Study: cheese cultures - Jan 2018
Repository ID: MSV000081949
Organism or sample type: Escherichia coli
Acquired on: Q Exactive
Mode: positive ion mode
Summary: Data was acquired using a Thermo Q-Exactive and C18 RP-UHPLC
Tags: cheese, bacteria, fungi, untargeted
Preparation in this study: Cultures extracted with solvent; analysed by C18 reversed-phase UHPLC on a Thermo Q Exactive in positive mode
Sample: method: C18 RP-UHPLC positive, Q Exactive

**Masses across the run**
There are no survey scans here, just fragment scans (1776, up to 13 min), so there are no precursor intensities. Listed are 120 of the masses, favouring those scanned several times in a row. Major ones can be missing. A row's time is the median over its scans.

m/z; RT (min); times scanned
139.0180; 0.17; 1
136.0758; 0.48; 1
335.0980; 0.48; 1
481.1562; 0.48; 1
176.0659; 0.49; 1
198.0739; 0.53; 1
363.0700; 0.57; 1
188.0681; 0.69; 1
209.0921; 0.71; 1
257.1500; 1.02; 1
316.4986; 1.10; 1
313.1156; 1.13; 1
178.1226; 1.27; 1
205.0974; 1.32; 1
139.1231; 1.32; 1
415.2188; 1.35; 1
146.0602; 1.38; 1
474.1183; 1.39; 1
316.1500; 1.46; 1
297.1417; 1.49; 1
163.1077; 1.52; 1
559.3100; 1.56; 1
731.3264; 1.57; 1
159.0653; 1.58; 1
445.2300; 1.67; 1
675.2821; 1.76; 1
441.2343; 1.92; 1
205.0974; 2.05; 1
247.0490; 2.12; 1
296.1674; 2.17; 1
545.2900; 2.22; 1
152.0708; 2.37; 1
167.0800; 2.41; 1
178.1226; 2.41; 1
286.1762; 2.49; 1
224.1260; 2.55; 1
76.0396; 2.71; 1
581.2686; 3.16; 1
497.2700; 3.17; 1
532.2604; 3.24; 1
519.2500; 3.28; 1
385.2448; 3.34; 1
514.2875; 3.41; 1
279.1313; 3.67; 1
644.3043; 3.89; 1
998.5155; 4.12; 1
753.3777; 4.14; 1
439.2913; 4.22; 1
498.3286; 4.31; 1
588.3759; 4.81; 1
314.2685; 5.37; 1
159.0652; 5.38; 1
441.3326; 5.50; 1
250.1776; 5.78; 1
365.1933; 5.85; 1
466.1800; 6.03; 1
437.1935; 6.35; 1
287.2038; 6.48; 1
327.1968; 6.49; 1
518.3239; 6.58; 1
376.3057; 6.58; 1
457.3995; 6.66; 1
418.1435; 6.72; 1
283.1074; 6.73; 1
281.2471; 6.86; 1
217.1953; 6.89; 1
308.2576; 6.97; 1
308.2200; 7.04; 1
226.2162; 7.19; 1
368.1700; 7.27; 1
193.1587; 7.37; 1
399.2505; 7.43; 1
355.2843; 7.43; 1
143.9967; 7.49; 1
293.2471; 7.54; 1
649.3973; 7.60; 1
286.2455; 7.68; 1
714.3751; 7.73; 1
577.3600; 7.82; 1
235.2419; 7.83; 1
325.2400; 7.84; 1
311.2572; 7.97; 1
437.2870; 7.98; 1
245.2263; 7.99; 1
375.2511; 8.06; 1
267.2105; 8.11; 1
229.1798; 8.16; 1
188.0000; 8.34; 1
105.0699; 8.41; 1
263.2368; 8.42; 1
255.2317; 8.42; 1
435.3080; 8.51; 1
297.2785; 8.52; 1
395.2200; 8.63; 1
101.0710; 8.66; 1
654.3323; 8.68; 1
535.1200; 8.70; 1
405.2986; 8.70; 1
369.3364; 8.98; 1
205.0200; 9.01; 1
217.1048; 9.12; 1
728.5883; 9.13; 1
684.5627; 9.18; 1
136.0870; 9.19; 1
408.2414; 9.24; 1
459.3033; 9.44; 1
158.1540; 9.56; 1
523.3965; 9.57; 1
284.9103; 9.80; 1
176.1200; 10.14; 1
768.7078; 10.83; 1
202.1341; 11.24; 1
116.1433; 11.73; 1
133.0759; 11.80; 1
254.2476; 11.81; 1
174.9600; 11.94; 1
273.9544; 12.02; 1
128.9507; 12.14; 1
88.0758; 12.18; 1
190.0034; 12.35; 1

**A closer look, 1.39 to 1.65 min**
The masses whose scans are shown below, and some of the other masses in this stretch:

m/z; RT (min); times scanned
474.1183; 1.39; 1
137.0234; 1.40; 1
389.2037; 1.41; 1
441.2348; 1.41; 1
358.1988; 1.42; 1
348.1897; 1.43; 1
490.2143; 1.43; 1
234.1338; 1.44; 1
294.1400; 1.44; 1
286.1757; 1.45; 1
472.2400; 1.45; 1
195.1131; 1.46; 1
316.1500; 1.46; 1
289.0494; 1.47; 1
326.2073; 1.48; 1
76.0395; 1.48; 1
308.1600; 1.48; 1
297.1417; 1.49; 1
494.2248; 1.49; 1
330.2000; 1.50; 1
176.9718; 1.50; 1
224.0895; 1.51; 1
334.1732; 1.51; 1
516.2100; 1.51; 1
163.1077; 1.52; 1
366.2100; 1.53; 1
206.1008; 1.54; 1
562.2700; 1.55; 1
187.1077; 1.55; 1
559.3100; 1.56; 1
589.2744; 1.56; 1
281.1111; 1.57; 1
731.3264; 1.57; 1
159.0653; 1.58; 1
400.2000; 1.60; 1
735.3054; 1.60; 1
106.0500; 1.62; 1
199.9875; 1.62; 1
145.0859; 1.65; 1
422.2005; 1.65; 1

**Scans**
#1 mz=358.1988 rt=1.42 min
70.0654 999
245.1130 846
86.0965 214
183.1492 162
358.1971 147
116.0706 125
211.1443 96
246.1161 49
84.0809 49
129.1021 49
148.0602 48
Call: [M+H]+ of C16H27N3O6; a weak lead is Ile-Pro-Glu, CCC(C)C(N)C(=O)N1CCCC1C(=O)NC(CCC(=O)O)C(=O)O or something close to it.
Fragment ions:
  70.0654 C4H8N+
  84.0809 C5H10N+
  86.0965 C5H12N+
  116.0706 C5H10NO2+
  129.1021 C6H13N2O+
  148.0602 C5H10NO4+
  183.1492 C10H19N2O+
  211.1443 C11H19N2O2+
  245.1130 C10H17N2O5+
  358.1971 precursor
Ranked candidates for C16H27N3O6 [M+H]+:
  Ile-Pro-Glu, CCC(C)C(N)C(=O)N1CCCC1C(=O)NC(CCC(=O)O)C(=O)O (12%)
  Leu-Pro-Glu, CC(C)CC(N)C(=O)N1CCCC1C(=O)NC(CCC(=O)O)C(=O)O (10%)
  other (78%)

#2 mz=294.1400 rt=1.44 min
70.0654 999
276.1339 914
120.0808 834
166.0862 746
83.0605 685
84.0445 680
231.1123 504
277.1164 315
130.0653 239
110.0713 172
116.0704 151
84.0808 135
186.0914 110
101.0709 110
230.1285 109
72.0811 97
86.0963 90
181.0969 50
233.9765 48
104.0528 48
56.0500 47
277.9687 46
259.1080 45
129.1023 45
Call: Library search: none. No formula scored well. Low-mass fragments fit 110.0713 C5H8N3+, 101.0709 C4H9N2O+, 86.0963 C5H12N+, 84.0808 C5H10N+, 84.0445 C4H6NO+, 83.0605 C4H7N2+, 72.0811 C4H10N+, 70.0654 C4H8N+.

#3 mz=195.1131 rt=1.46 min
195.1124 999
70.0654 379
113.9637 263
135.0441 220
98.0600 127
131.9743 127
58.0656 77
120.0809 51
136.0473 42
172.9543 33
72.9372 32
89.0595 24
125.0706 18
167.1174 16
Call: [M+H]+ of C10H14N2O2; a weak lead is O=C1C2CCCN2C(=O)C2CCCN12 or something close to it. Class: Carboxylic acids and derivatives.
Fragment ions:
  58.0656 C3H8N+
  70.0654 C4H8N+
  98.0600 C5H8NO+ (C5H7NO lost)
  120.0809 C8H10N+ (C2H5NO2 lost)
  125.0706 C6H9N2O+ (C4H6O lost)
  135.0441 C8H7O2+ (C2H8N2 lost)
  167.1174 C9H15N2O+ (CO lost)
  195.1124 precursor

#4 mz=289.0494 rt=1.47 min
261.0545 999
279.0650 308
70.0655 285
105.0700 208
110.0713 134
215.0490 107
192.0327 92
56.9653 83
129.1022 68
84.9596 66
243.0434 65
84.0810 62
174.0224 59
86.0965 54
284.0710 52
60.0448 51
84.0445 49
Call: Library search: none. No formula scored well. Losses from the precursor: CO to 261.0545, C2H2O3 to 215.0490. Low-mass fragments fit 105.0700 C8H9+, 86.0965 C5H12N+, 84.0810 C5H10N+, 70.0655 C4H8N+, 60.0448 C2H6NO+.

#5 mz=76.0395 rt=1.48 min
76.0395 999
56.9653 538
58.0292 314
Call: Tentative composition C2H6NO2+.

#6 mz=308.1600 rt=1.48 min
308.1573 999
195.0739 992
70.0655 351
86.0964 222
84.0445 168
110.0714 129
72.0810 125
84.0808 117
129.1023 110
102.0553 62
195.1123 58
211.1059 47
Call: Likely formula C13H23N3O4 ([M+Na]+, ion C13H23N3NaO4+).
Fragment ions:
  70.0655 C4H8N+
  72.0810 C4H10N+
  84.0445 C4H6NO+
  84.0808 C5H10N+
  86.0964 C5H12N+
  102.0553 C4H8NO2+
  110.0714 C5H8N3+
  129.1023 C6H13N2O+
  195.0739 C7H12N2NaO3+
  195.1123 C10H15N2O2+
  211.1059 C8H16N2NaO3+ (C5H7NO lost)
  308.1573 precursor

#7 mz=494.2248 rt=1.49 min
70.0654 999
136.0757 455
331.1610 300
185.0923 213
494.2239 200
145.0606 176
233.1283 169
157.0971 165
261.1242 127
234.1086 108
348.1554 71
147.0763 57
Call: [M+H]+ of C22H31N5O8; a weak lead is CC(NC(=O)CNC(=O)C(CO)NC(=O)C1CCCN1C(=O)C(N)Cc1ccc(O)cc1)C(=O)O or something close to it. Class: Polypeptides.
Fragment ions:
  70.0654 C4H8N+
  136.0757 C8H10NO+
  145.0606 C5H9N2O3+
  147.0763 C5H11N2O3+
  157.0971 C7H13N2O2+
  185.0923 C8H13N2O3+
  233.1283 C13H17N2O2+
  234.1086 C8H16N3O5+
  261.1242 C14H17N2O3+
  331.1610 C13H23N4O6+
  348.1554 C17H22N3O5+
  494.2239 precursor
Ranked candidates for C22H31N5O8 [M+H]+:
  CC(NC(=O)CNC(=O)C(CO)NC(=O)C1CCCN1C(=O)C(N)Cc1ccc(O)cc1)C(=O)O (44%)
  other (56%)

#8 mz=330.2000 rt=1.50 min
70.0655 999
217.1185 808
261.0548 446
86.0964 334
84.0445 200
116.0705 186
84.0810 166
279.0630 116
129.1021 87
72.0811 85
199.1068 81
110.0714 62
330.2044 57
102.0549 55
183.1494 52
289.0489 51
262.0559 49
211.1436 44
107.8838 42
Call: Likely formula C15H27N3O5 ([M+H]+, ion C15H28N3O5+).
Fragment ions:
  70.0655 C4H8N+
  72.0811 C4H10N+
  84.0445 C4H6NO+
  84.0810 C5H10N+
  86.0964 C5H12N+
  102.0549 C4H8NO2+
  110.0714 C5H8N3+
  116.0705 C5H10NO2+
  129.1021 C6H13N2O+
  183.1494 C10H19N2O+
  199.1068 C9H15N2O3+
  211.1436 C11H19N2O2+
  217.1185 C9H17N2O4+
  330.2044 precursor
Ranked candidates for C15H27N3O5 [M+H]+:
  Ile-Pro-Thr, CCC(C)C(N)C(=O)N1CCCC1C(=O)NC(C(=O)O)C(C)O (7%)
  Leu-Pro-Thr, CC(C)CC(N)C(=O)N1CCCC1C(=O)NC(C(=O)O)C(C)O (3%)
  other (90%)

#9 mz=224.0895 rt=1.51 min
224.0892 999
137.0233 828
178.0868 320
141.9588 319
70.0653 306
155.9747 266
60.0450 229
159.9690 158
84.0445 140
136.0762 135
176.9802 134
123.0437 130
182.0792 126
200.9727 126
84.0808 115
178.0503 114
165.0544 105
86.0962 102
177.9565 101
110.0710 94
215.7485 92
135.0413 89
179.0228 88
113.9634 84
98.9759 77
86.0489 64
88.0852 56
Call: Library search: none. No formula scored well. Losses from the precursor: C2H2O to 182.0792. Low-mass fragments fit 86.0962 C5H12N+, 84.0808 C5H10N+, 84.0445 C4H6NO+, 70.0653 C4H8N+, 60.0450 C2H6NO+.

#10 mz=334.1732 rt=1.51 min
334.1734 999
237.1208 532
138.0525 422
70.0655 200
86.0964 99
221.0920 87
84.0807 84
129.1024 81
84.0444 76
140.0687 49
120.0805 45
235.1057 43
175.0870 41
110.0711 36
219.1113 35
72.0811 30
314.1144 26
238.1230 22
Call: [M+Na]+ of C15H25N3O4; a weak lead is Val-pro-pro, CC(C)C(N)C(=O)N1CCCC1C(=O)N1CCCC1C(=O)O or something close to it.
Fragment ions:
  70.0655 C4H8N+
  72.0811 C4H10N+
  84.0444 C4H6NO+
  84.0807 C5H10N+
  86.0964 C5H12N+
  110.0711 C5H8N3+
  120.0805 C8H10N+
  129.1024 C6H13N2O+
  138.0525 C5H9NNaO2+
  140.0687 C5H11NNaO2+
  175.0870 C10H11N2O+
  219.1113 C10H16N2NaO2+
  221.0920 C11H13N2O3+
  235.1057 C10H16N2NaO3+ (C5H9NO lost)
  237.1208 C10H18N2NaO3+ (C5H7NO lost)
  334.1734 precursor

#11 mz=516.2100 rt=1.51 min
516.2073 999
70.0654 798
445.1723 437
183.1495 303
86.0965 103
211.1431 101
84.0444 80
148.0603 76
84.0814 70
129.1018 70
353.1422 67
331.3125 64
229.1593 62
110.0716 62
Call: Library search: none. Ranked ion formulas (unconfirmed): C22H35N3O9P+ 0.20. Low-mass fragments fit 86.0965 C5H12N+, 84.0814 C5H10N+, 84.0444 C4H6NO+, 70.0654 C4H8N+.

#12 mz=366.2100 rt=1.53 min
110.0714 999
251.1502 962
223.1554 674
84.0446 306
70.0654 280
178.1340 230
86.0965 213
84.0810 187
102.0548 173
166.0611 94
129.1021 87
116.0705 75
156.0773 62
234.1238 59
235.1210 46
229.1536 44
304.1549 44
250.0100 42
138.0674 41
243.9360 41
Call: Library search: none. No formula scored well. Low-mass fragments fit 129.1021 C6H13N2O+, 116.0705 C5H10NO2+, 110.0714 C5H8N3+, 102.0548 C4H8NO2+, 86.0965 C5H12N+, 84.0810 C5H10N+, 84.0446 C4H6NO+, 70.0654 C4H8N+.

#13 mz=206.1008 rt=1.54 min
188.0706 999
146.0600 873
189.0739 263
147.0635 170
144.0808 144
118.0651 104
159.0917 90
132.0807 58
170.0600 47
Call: Likely Tryptophan, NC(Cc1c[nH]c2ccccc12)C(=O)O (C11H12N2O2, [M+H]+). Class: Indoles and derivatives. The selected precursor is its M+1 isotope peak.

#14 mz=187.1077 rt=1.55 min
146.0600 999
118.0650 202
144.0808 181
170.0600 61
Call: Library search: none. No formula scored well.

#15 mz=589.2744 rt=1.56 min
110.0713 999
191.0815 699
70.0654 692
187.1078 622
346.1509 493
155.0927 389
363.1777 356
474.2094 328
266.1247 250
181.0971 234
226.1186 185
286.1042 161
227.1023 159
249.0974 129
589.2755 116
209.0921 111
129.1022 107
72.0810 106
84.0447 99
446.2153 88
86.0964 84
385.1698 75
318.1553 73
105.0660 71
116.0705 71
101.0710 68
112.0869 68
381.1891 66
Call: Likely formula C26H36N8O8 ([M+H]+, ion C26H37N8O8+).
Fragment ions:
  70.0654 C4H8N+
  72.0810 C4H10N+
  84.0447 C4H6NO+
  86.0964 C5H12N+
  101.0710 C4H9N2O+
  105.0660 C3H9N2O2+
  110.0713 C5H8N3+
  112.0869 C5H10N3+
  116.0705 C5H10NO2+
  129.1022 C6H13N2O+
  155.0927 C6H11N4O+
  181.0971 C9H13N2O2+
  187.1078 C8H15N2O3+
  191.0815 C10H11N2O2+
  209.0921 C10H13N2O3+
  226.1186 C10H16N3O3+
  227.1023 C10H15N2O4+
  474.2094 C21H28N7O6+
  589.2755 precursor
Ranked candidates for C26H36N8O8 [M+H]+:
  NC(=O)CCC(NC(=O)C(Cc1cnc[nH]1)NC(=O)C1CCCN1C(=O)C1CCC(=O)N1)C(=O)N1CCCC1C(=O)O (in silico) (14%)
  other (86%)

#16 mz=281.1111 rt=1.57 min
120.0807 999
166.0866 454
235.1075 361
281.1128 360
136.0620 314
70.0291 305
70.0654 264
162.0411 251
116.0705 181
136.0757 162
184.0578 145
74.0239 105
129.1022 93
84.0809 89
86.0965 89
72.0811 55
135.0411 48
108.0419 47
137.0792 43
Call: Tentative composition C11H18N2NaO5+. This ion alone may not settle the call.
Fragment ions:
  70.0291 C3H4NO+
  70.0654 C4H8N+
  72.0811 C4H10N+
  74.0239 C2H4NO2+
  84.0809 C5H10N+
  86.0965 C5H12N+
  108.0419 C4H7NNaO+
  116.0705 C5H10NO2+
  120.0807 C8H10N+
  129.1022 C6H13N2O+
  135.0411 C6H8NaO2+
  136.0757 C8H10NO+
  166.0866 C9H12NO2+
  184.0578 C6H11NNaO4+ (C5H7NO lost)
  281.1128 precursor

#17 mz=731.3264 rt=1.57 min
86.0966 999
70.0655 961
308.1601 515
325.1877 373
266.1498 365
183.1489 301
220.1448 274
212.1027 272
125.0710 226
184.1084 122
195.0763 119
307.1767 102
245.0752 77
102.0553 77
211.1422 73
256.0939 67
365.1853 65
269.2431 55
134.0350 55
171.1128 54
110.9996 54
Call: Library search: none. No formula scored well. Low-mass fragments fit 171.1128 C8H15N2O2+, 125.0710 C6H9N2O+, 102.0553 C4H8NO2+, 86.0966 C5H12N+, 70.0655 C4H8N+.

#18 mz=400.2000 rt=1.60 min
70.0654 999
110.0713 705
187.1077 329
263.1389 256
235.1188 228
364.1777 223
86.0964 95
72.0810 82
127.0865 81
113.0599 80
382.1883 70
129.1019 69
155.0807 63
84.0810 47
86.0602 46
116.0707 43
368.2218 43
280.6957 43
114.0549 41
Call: [M+H]+ of C20H25N5O4; a weak lead is NC(Cc1cnc[nH]1)C(=O)N1CCCC1C(=O)NC(Cc1ccccc1)C(=O)O or something close to it. Class: Polypeptides.
Fragment ions:
  70.0654 C4H8N+
  72.0810 C4H10N+
  84.0810 C5H10N+
  86.0602 C4H8NO+
  86.0964 C5H12N+
  110.0713 C5H8N3+
  113.0599 C6H9O2+
  114.0549 C5H8NO2+
  116.0707 C5H10NO2+
  127.0865 C6H11N2O+
  129.1019 C6H13N2O+
  155.0807 C7H11N2O2+
  187.1077 C8H15N2O3+
  235.1188 C11H15N4O2+
  263.1389 C14H19N2O3+
  364.1777 C20H22N5O2+ (2 H2O lost)
  382.1883 C20H24N5O3+ (H2O lost)

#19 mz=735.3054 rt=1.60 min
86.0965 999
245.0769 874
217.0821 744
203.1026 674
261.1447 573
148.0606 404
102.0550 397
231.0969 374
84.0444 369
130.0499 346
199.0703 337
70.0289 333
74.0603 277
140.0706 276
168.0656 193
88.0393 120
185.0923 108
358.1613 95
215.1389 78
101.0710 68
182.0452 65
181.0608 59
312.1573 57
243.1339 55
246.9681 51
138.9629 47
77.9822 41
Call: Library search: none. No formula scored well. Low-mass fragments fit 168.0656 C8H10NO3+, 148.0606 C5H10NO4+, 140.0706 C7H10NO2+, 130.0499 C5H8NO3+, 102.0550 C4H8NO2+, 101.0710 C4H9N2O+, 88.0393 C3H6NO2+, 86.0965 C5H12N+, 84.0444 C4H6NO+, 74.0603 C3H8NO+, 70.0289 C3H4NO+.

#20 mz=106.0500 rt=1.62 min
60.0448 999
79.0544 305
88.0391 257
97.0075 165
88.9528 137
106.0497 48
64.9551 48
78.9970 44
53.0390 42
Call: [M+H]+ of C3H7NO3; best candidate, uncertain: SERINE, NC(CO)C(=O)O. The call may need more than this one scan.
Fragment ions:
  60.0448 C2H6NO+ (CH2O2 lost)
  88.0391 C3H6NO2+ (H2O lost)
  106.0497 precursor
Ranked candidates for C3H7NO3 [M+H]+:
  SERINE, NC(CO)C(=O)O (61%)
  other (39%)

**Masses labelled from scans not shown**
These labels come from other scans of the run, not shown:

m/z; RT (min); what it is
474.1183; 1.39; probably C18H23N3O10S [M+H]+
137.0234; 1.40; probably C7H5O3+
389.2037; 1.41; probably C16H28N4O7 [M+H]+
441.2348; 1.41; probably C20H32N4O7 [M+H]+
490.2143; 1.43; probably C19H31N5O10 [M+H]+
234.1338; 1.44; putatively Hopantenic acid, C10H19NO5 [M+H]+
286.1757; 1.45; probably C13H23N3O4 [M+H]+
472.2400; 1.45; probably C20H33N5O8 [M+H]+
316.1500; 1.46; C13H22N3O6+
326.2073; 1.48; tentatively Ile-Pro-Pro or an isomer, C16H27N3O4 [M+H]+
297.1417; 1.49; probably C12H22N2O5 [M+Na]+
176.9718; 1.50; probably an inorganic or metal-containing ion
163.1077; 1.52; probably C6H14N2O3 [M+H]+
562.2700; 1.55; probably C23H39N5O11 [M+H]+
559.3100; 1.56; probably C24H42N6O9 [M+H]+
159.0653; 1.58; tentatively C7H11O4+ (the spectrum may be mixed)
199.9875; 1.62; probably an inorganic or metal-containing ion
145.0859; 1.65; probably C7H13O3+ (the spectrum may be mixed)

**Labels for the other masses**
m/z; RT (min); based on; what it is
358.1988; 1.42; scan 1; tentatively Ile-Pro-Glu or an isomer, C16H27N3O6 [M+H]+
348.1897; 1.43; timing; probably [M+Na]+ of the molecule that gives 326.2073 (tentatively Ile-Pro-Pro or an isomer)
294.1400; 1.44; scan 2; unlabelled
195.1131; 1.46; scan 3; tentatively O=C1C2CCCN2C(=O)C2CCCN12 or an isomer, C10H14N2O2 [M+H]+
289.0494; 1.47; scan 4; unlabelled
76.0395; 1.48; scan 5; tentatively C2H6NO2+
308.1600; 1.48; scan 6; probably C13H23N3O4 [M+Na]+
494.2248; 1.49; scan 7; tentatively CC(NC(=O)CNC(=O)C(CO)NC(=O)C1CCCN1C(=O)C(N)Cc1ccc(O)cc1)C(=O)O or an isomer, C22H31N5O8 [M+H]+
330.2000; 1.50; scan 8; probably C15H27N3O5 [M+H]+
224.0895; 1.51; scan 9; unlabelled
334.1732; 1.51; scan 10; tentatively Val-pro-pro or an isomer, C15H25N3O4 [M+Na]+
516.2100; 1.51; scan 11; unlabelled
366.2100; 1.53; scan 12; unlabelled
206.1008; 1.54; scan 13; perhaps an isotope peak of C11H13N2O2+
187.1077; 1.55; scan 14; unlabelled
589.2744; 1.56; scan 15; probably C26H36N8O8 [M+H]+
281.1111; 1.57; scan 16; tentatively C11H18N2NaO5+
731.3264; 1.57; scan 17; unlabelled
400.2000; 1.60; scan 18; tentatively NC(Cc1cnc[nH]1)C(=O)N1CCCC1C(=O)NC(Cc1ccccc1)C(=O)O or an isomer, C20H25N5O4 [M+H]+
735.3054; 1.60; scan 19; unlabelled
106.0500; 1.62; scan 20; tentatively SERINE, C3H7NO3 [M+H]+
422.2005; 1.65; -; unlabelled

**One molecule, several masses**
- At 1.48 min, 2 masses probably come from one molecule, tentatively Ile-Pro-Pro or an isomer (C16H27N3O4): 326.2073 [M+H]+ and 348.1897 [M+Na]+.